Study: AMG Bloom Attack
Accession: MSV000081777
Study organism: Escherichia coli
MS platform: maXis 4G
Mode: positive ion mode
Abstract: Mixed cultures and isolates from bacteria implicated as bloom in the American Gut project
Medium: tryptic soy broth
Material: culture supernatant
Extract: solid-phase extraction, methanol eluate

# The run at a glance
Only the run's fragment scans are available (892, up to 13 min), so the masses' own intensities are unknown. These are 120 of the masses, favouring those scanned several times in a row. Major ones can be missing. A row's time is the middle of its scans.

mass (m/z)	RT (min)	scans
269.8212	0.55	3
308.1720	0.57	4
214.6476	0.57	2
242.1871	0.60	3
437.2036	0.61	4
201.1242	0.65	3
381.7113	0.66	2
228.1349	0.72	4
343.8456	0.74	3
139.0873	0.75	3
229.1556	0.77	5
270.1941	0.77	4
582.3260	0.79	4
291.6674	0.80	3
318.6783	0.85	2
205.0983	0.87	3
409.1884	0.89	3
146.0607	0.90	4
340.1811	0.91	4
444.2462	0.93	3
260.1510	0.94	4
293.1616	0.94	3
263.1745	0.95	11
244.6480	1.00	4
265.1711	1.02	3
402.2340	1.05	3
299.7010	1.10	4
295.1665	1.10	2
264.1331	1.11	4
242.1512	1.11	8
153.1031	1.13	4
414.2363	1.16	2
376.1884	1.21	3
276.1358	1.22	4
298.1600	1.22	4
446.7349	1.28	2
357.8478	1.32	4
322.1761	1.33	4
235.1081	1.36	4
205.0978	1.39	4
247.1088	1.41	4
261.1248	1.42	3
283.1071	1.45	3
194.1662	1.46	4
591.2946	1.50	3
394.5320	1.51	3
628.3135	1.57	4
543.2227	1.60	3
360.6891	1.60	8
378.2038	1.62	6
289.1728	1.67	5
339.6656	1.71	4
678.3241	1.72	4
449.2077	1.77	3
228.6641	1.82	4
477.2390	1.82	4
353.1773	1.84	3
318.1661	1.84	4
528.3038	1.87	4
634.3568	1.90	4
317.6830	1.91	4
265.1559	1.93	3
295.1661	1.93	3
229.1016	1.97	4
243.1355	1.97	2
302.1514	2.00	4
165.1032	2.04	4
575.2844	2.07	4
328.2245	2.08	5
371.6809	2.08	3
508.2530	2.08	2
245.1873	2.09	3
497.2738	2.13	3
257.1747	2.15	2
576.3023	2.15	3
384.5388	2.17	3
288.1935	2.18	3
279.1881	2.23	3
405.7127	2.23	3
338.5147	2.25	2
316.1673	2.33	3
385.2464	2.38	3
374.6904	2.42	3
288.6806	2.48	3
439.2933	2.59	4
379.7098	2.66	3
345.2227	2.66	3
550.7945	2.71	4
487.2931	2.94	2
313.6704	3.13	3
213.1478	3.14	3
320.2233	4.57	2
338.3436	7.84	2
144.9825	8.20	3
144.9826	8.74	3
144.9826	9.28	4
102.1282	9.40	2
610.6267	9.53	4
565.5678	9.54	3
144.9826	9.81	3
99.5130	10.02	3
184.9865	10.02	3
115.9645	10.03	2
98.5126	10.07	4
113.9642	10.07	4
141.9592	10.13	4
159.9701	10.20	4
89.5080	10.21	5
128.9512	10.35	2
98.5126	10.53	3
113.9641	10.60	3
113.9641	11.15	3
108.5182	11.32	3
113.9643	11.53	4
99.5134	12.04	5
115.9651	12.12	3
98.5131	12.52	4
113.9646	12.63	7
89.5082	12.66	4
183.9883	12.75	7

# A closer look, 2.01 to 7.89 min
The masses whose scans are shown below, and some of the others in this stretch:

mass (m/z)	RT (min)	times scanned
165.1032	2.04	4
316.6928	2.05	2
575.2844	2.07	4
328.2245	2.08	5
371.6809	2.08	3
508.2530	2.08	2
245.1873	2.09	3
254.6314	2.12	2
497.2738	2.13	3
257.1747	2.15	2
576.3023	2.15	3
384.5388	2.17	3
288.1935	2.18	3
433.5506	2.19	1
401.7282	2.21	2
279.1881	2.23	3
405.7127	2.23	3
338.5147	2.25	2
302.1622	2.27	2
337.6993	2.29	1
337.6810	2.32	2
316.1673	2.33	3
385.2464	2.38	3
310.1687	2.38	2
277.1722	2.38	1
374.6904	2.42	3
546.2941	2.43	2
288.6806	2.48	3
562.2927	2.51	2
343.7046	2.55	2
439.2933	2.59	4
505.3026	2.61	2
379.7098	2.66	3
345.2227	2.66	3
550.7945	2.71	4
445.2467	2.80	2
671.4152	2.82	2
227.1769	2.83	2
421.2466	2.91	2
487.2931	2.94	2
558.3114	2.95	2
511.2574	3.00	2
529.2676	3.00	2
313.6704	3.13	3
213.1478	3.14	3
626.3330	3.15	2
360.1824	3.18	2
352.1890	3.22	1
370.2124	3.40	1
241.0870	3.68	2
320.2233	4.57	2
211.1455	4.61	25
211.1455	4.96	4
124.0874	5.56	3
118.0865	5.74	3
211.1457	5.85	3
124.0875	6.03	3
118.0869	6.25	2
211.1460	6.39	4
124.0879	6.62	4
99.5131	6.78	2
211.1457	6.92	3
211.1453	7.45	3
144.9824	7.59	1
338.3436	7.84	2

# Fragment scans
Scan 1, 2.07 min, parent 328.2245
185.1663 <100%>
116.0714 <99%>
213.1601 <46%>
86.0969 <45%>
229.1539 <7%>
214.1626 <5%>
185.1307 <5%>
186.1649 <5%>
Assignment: Likely formula C16H29N3O4 ([M+H]+, ion C16H30N3O4+). (p = 0.97). Likely class: Carboxylic acids and derivatives.
Possible structures for C16H29N3O4 [M+H]+ (probability): Ile-Val-Pro, CCC(C)C(N)C(=O)NC(C(=O)N1CCCC1C(=O)O)C(C)C, p=0.10; Val-Ile-Pro, CCC(C)C(NC(=O)C(N)C(C)C)C(=O)N1CCCC1C(=O)O, p=0.08; Leu-Val-Pro, CC(C)CC(N)C(=O)NC(C(=O)N1CCCC1C(=O)O)C(C)C, p=0.06; Val-Leu-Pro, CC(C)CC(NC(=O)C(N)C(C)C)C(=O)N1CCCC1C(=O)O, p=0.04; other, p=0.72
Annotated peaks: 229.1539 C11H21N2O3+; 213.1601 C11H21N2O2+; 185.1663 C10H21N2O+; 185.1307 C14H17+; 116.0714 C5H10NO2+; 86.0969 C5H12N+

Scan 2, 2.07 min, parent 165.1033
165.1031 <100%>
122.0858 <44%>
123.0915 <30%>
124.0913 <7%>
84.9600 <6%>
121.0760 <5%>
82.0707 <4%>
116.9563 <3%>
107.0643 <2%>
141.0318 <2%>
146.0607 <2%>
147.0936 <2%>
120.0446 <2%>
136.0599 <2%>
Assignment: Ion formula C9H13N2O+; adduct and structure open. A better scan would help confirm this.

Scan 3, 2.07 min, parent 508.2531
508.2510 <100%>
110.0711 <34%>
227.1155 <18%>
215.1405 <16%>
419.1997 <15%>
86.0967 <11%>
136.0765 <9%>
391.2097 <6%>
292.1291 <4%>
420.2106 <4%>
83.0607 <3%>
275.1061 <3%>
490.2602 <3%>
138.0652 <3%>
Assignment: Ion formula probably C22H34N7O7+. (p = 0.67).
Annotated peaks: 508.2510 precursor; 419.1997 C19H27N6O5+; 391.2097 C18H27N6O4+; 292.1291 C14H18N3O4+; 138.0652 C6H8N3O+; 136.0765 C8H10NO+; 110.0711 C5H8N3+; 86.0967 C5H12N+; 83.0607 C4H7N2+

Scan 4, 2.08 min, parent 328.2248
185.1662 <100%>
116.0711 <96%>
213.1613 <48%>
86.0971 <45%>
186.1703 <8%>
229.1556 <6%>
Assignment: Likely formula C16H29N3O4 ([M+H]+, ion C16H30N3O4+). (p = 1.00). Likely class: Carboxylic acids and derivatives.
Possible structures for C16H29N3O4 [M+H]+ (probability): Val-Leu-Pro, CC(C)CC(NC(=O)C(N)C(C)C)C(=O)N1CCCC1C(=O)O, p=0.29; Val-Ile-Pro, CCC(C)C(NC(=O)C(N)C(C)C)C(=O)N1CCCC1C(=O)O, p=0.14; Ile-Val-Pro, CCC(C)C(N)C(=O)NC(C(=O)N1CCCC1C(=O)O)C(C)C, p=0.06; Leu-Val-Pro, CC(C)CC(N)C(=O)NC(C(=O)N1CCCC1C(=O)O)C(C)C, p=0.05; other, p=0.46
Annotated peaks: 229.1556 C11H21N2O3+; 213.1613 C11H21N2O2+; 185.1662 C10H21N2O+; 116.0711 C5H10NO2+; 86.0971 C5H12N+

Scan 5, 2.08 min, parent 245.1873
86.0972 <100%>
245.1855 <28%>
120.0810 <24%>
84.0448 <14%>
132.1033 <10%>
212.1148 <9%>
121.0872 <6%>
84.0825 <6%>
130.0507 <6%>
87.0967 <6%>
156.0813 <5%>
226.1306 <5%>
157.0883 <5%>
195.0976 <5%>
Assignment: Likely formula C12H24N2O3 ([M+H]+, ion C12H25N2O3+). (p = 0.78). Likely class: Carboxylic acids and derivatives. A better scan would help confirm this.
Annotated peaks: 245.1855 precursor; 130.0507 C5H8NO3+; 120.0810 C8H10N+; 86.0972 C5H12N+; 84.0448 C4H6NO+

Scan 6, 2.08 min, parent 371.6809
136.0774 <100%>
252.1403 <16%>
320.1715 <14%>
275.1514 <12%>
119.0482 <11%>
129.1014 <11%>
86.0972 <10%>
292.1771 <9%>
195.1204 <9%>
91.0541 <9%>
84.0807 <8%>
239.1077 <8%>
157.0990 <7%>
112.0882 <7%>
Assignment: Small ions: 86.0972 C5H12N+, 84.0807 C5H10N+.

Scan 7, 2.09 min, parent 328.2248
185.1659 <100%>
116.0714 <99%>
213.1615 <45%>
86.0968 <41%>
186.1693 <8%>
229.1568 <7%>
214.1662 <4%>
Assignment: Likely formula C16H29N3O4 ([M+H]+, ion C16H30N3O4+). (p = 0.98). Likely class: Carboxylic acids and derivatives.
Possible structures for C16H29N3O4 [M+H]+ (probability): Ile-Val-Pro, CCC(C)C(N)C(=O)NC(C(=O)N1CCCC1C(=O)O)C(C)C, p=0.10; Val-Ile-Pro, CCC(C)C(NC(=O)C(N)C(C)C)C(=O)N1CCCC1C(=O)O, p=0.08; Leu-Val-Pro, CC(C)CC(N)C(=O)NC(C(=O)N1CCCC1C(=O)O)C(C)C, p=0.06; Val-Leu-Pro, CC(C)CC(NC(=O)C(N)C(C)C)C(=O)N1CCCC1C(=O)O, p=0.04; other, p=0.72
Annotated peaks: 213.1615 C11H21N2O2+; 185.1659 C10H21N2O+; 116.0714 C5H10NO2+; 86.0968 C5H12N+

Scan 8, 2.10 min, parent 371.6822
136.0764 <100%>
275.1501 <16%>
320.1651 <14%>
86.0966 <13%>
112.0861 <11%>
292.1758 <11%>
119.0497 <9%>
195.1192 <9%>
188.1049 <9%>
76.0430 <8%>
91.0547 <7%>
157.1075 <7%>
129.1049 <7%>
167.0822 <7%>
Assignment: Small ions: 91.0547 C7H7+, 86.0966 C5H12N+.

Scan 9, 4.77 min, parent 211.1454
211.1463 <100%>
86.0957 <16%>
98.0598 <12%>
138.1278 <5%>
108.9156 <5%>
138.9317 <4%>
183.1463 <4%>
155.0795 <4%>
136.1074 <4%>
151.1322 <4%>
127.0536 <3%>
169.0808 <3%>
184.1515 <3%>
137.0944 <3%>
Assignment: Ranked ion formulas (unconfirmed): C11H19N2O2+, score 0.15. Small ions: 138.1278 C9H16N+, 86.0957 C5H12N+. Commonly read as 86.0957 (leucine or isoleucine immonium), though other structures fit.

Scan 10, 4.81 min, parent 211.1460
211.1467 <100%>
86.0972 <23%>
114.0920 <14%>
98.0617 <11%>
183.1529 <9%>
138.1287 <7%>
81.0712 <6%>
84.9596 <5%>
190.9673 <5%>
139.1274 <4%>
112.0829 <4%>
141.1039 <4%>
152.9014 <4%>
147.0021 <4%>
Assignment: Small ions: 138.1287 C9H16N+, 86.0972 C5H12N+, 81.0712 C6H9+. Commonly read as 86.0972 (leucine or isoleucine immonium), though other structures fit.

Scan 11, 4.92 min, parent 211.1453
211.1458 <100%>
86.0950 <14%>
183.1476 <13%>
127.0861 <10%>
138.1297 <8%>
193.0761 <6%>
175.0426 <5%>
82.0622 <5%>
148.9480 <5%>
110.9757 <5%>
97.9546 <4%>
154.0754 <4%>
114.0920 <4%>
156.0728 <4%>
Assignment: Likely formula C11H18N2O2 ([M+H]+, ion C11H19N2O2+).

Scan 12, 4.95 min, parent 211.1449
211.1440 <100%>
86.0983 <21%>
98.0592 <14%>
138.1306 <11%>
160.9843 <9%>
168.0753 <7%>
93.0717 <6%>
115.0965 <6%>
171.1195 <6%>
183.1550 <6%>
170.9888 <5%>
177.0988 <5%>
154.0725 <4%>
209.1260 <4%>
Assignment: Ion formula probably C11H19N2O2+.

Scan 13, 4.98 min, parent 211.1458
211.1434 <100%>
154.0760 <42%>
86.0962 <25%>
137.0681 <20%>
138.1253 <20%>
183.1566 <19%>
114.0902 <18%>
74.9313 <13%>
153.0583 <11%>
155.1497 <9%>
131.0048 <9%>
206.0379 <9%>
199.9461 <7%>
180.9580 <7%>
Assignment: Ion formula C11H19N2O2+; adduct and structure open. A better scan would help confirm this.

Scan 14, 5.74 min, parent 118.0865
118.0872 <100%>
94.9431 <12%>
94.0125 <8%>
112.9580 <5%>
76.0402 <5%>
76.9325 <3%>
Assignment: Ion formula probably C5H12NO2+.

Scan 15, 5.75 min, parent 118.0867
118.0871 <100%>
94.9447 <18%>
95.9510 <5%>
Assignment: Ion formula C5H12NO2+; adduct and structure open. A better scan would help confirm this.

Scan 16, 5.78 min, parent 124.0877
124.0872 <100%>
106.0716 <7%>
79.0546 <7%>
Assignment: Ion formula C6H10N3+; adduct and structure open. A better scan would help confirm this.

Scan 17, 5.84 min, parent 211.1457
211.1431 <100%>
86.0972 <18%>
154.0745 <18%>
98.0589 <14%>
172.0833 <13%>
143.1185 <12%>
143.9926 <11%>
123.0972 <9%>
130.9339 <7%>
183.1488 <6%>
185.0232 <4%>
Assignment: Ion formula probably C11H19N2O2+. A better scan would help confirm this. (p = 0.87).
Possible structures for C11H18N2O2 [M+H]+ (probability): Cyclo(proline-leucine), CC(C)CC1NC(=O)C2CCCN2C1=O, p=0.16; CCCCC1NC(=O)C2CCCN2C1=O, p=0.08; other, p=0.76
Annotated peaks: 211.1431 precursor; 183.1488 C10H19N2O+; 143.1185 C7H15N2O+; 98.0589 C5H8NO+; 86.0972 C5H12N+

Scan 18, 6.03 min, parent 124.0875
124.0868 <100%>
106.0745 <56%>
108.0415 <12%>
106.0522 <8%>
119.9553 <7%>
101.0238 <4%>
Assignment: Ion formula probably C6H10N3+. A better scan would help confirm this.

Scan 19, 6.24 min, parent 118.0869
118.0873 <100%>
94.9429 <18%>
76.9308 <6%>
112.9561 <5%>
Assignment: Ion formula probably C5H12NO2+. A better scan would help confirm this.

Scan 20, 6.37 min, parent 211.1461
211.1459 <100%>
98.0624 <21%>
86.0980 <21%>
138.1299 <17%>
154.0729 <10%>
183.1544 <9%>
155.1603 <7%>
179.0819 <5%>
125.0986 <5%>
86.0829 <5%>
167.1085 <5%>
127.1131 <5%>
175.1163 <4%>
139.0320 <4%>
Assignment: Ion formula probably C11H19N2O2+.

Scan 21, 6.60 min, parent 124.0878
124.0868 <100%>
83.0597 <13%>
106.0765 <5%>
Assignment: Ion formula C6H10N3+; adduct and structure open. A better scan would help confirm this. (p = 0.95).
Annotated peaks: 124.0868 precursor; 83.0597 C4H7N2+

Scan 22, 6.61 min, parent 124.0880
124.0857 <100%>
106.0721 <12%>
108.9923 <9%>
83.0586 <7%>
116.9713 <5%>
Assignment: Ion formula C6H10N3+; adduct and structure open. A better scan would help confirm this.

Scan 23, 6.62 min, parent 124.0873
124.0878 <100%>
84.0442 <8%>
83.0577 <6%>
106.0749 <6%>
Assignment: Ion formula C6H10N3+; adduct and structure open. A better scan would help confirm this.

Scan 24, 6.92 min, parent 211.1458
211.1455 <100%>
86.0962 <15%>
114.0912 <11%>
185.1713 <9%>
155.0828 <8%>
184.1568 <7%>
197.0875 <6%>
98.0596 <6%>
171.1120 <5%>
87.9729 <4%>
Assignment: Likely formula C11H18N2O2 ([M+H]+, ion C11H19N2O2+). A better scan would help confirm this. (p = 0.73).
Possible structures for C11H18N2O2 [M+H]+ (probability): Cyclo(proline-leucine), CC(C)CC1NC(=O)C2CCCN2C1=O, p=0.13; CCCCC1NC(=O)C2CCCN2C1=O, p=0.06; other, p=0.81
Annotated peaks: 211.1455 precursor; 171.1120 C8H15N2O2+; 155.0828 C7H11N2O2+; 114.0912 C6H12NO+; 98.0596 C5H8NO+; 86.0962 C5H12N+

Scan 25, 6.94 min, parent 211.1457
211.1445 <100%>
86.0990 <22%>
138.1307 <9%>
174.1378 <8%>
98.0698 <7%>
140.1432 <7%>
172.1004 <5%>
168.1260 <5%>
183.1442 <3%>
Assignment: Ion formula C11H19N2O2+; adduct and structure open. A better scan would help confirm this.

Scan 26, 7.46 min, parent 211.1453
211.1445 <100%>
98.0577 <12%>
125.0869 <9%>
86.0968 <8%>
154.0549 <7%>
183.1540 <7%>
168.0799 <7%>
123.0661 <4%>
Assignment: Ion formula probably C11H19N2O2+. A better scan would help confirm this.

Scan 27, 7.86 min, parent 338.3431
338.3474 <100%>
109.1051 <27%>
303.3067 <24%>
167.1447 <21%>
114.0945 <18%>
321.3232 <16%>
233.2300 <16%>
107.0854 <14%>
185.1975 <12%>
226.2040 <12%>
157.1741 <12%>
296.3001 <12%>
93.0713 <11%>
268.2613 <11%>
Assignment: Precursor loses H2O + NH3 to 303.3067. Small ions: 93.0713 C7H9+.

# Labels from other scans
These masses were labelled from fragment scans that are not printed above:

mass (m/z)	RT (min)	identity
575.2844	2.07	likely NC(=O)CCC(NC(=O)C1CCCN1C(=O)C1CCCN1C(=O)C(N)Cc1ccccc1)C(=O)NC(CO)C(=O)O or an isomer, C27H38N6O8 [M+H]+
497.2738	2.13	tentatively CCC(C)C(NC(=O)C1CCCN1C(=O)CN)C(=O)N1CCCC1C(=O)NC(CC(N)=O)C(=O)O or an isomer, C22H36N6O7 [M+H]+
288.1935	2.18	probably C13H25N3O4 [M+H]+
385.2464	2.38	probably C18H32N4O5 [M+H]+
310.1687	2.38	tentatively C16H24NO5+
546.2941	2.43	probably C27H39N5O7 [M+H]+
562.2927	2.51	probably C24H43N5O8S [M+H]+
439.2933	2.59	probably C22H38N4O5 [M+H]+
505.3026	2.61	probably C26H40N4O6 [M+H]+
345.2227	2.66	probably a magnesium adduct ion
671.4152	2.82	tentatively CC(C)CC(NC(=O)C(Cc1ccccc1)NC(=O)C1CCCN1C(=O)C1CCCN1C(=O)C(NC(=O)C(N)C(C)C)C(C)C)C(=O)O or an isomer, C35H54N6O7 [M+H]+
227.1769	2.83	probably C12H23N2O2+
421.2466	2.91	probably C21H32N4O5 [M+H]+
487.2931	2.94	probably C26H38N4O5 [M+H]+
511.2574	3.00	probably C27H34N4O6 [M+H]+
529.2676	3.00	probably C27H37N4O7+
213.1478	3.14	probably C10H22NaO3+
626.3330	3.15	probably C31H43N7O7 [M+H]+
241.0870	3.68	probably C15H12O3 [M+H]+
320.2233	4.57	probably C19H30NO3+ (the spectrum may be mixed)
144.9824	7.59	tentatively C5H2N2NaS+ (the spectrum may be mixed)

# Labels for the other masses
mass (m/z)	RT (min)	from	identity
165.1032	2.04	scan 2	probably C9H13N2O+
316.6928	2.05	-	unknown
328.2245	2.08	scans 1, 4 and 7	probably C16H29N3O4 [M+H]+
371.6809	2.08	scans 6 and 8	unknown
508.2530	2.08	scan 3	tentatively C22H34N7O7+
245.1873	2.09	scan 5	probably C12H24N2O3 [M+H]+
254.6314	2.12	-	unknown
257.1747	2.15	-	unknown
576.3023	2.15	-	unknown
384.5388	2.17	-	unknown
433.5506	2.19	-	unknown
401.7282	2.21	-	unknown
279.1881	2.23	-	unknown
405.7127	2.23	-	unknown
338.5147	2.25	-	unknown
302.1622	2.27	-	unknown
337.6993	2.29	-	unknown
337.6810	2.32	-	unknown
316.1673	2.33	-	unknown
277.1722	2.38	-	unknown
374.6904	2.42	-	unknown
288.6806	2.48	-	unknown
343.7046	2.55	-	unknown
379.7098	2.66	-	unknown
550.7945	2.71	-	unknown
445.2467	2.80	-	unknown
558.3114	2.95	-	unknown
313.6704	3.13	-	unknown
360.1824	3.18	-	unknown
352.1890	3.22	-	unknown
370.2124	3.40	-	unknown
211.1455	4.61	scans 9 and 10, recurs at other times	unknown (perhaps background, or a peak's tail)
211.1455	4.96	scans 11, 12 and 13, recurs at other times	probably C11H18N2O2 [M+H]+ (perhaps background, or a peak's tail)
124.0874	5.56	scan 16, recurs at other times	probably C6H10N3+ (perhaps background, or a peak's tail)
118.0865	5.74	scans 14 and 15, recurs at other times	tentatively C5H12NO2+ (perhaps background, or a peak's tail)
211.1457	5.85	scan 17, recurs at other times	tentatively C11H19N2O2+ (perhaps background, or a peak's tail)
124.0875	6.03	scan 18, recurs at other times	tentatively C6H10N3+ (perhaps background, or a peak's tail)
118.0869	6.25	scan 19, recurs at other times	tentatively C5H12NO2+ (perhaps background, or a peak's tail)
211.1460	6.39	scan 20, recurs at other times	tentatively C11H19N2O2+ (perhaps background, or a peak's tail)
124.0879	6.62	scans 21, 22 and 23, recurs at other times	probably C6H10N3+ (perhaps background, or a peak's tail)
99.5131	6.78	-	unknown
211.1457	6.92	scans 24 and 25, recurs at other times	probably C11H18N2O2 [M+H]+ (perhaps background, or a peak's tail)
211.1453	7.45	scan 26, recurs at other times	tentatively C11H19N2O2+ (perhaps background, or a peak's tail)
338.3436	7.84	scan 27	unknown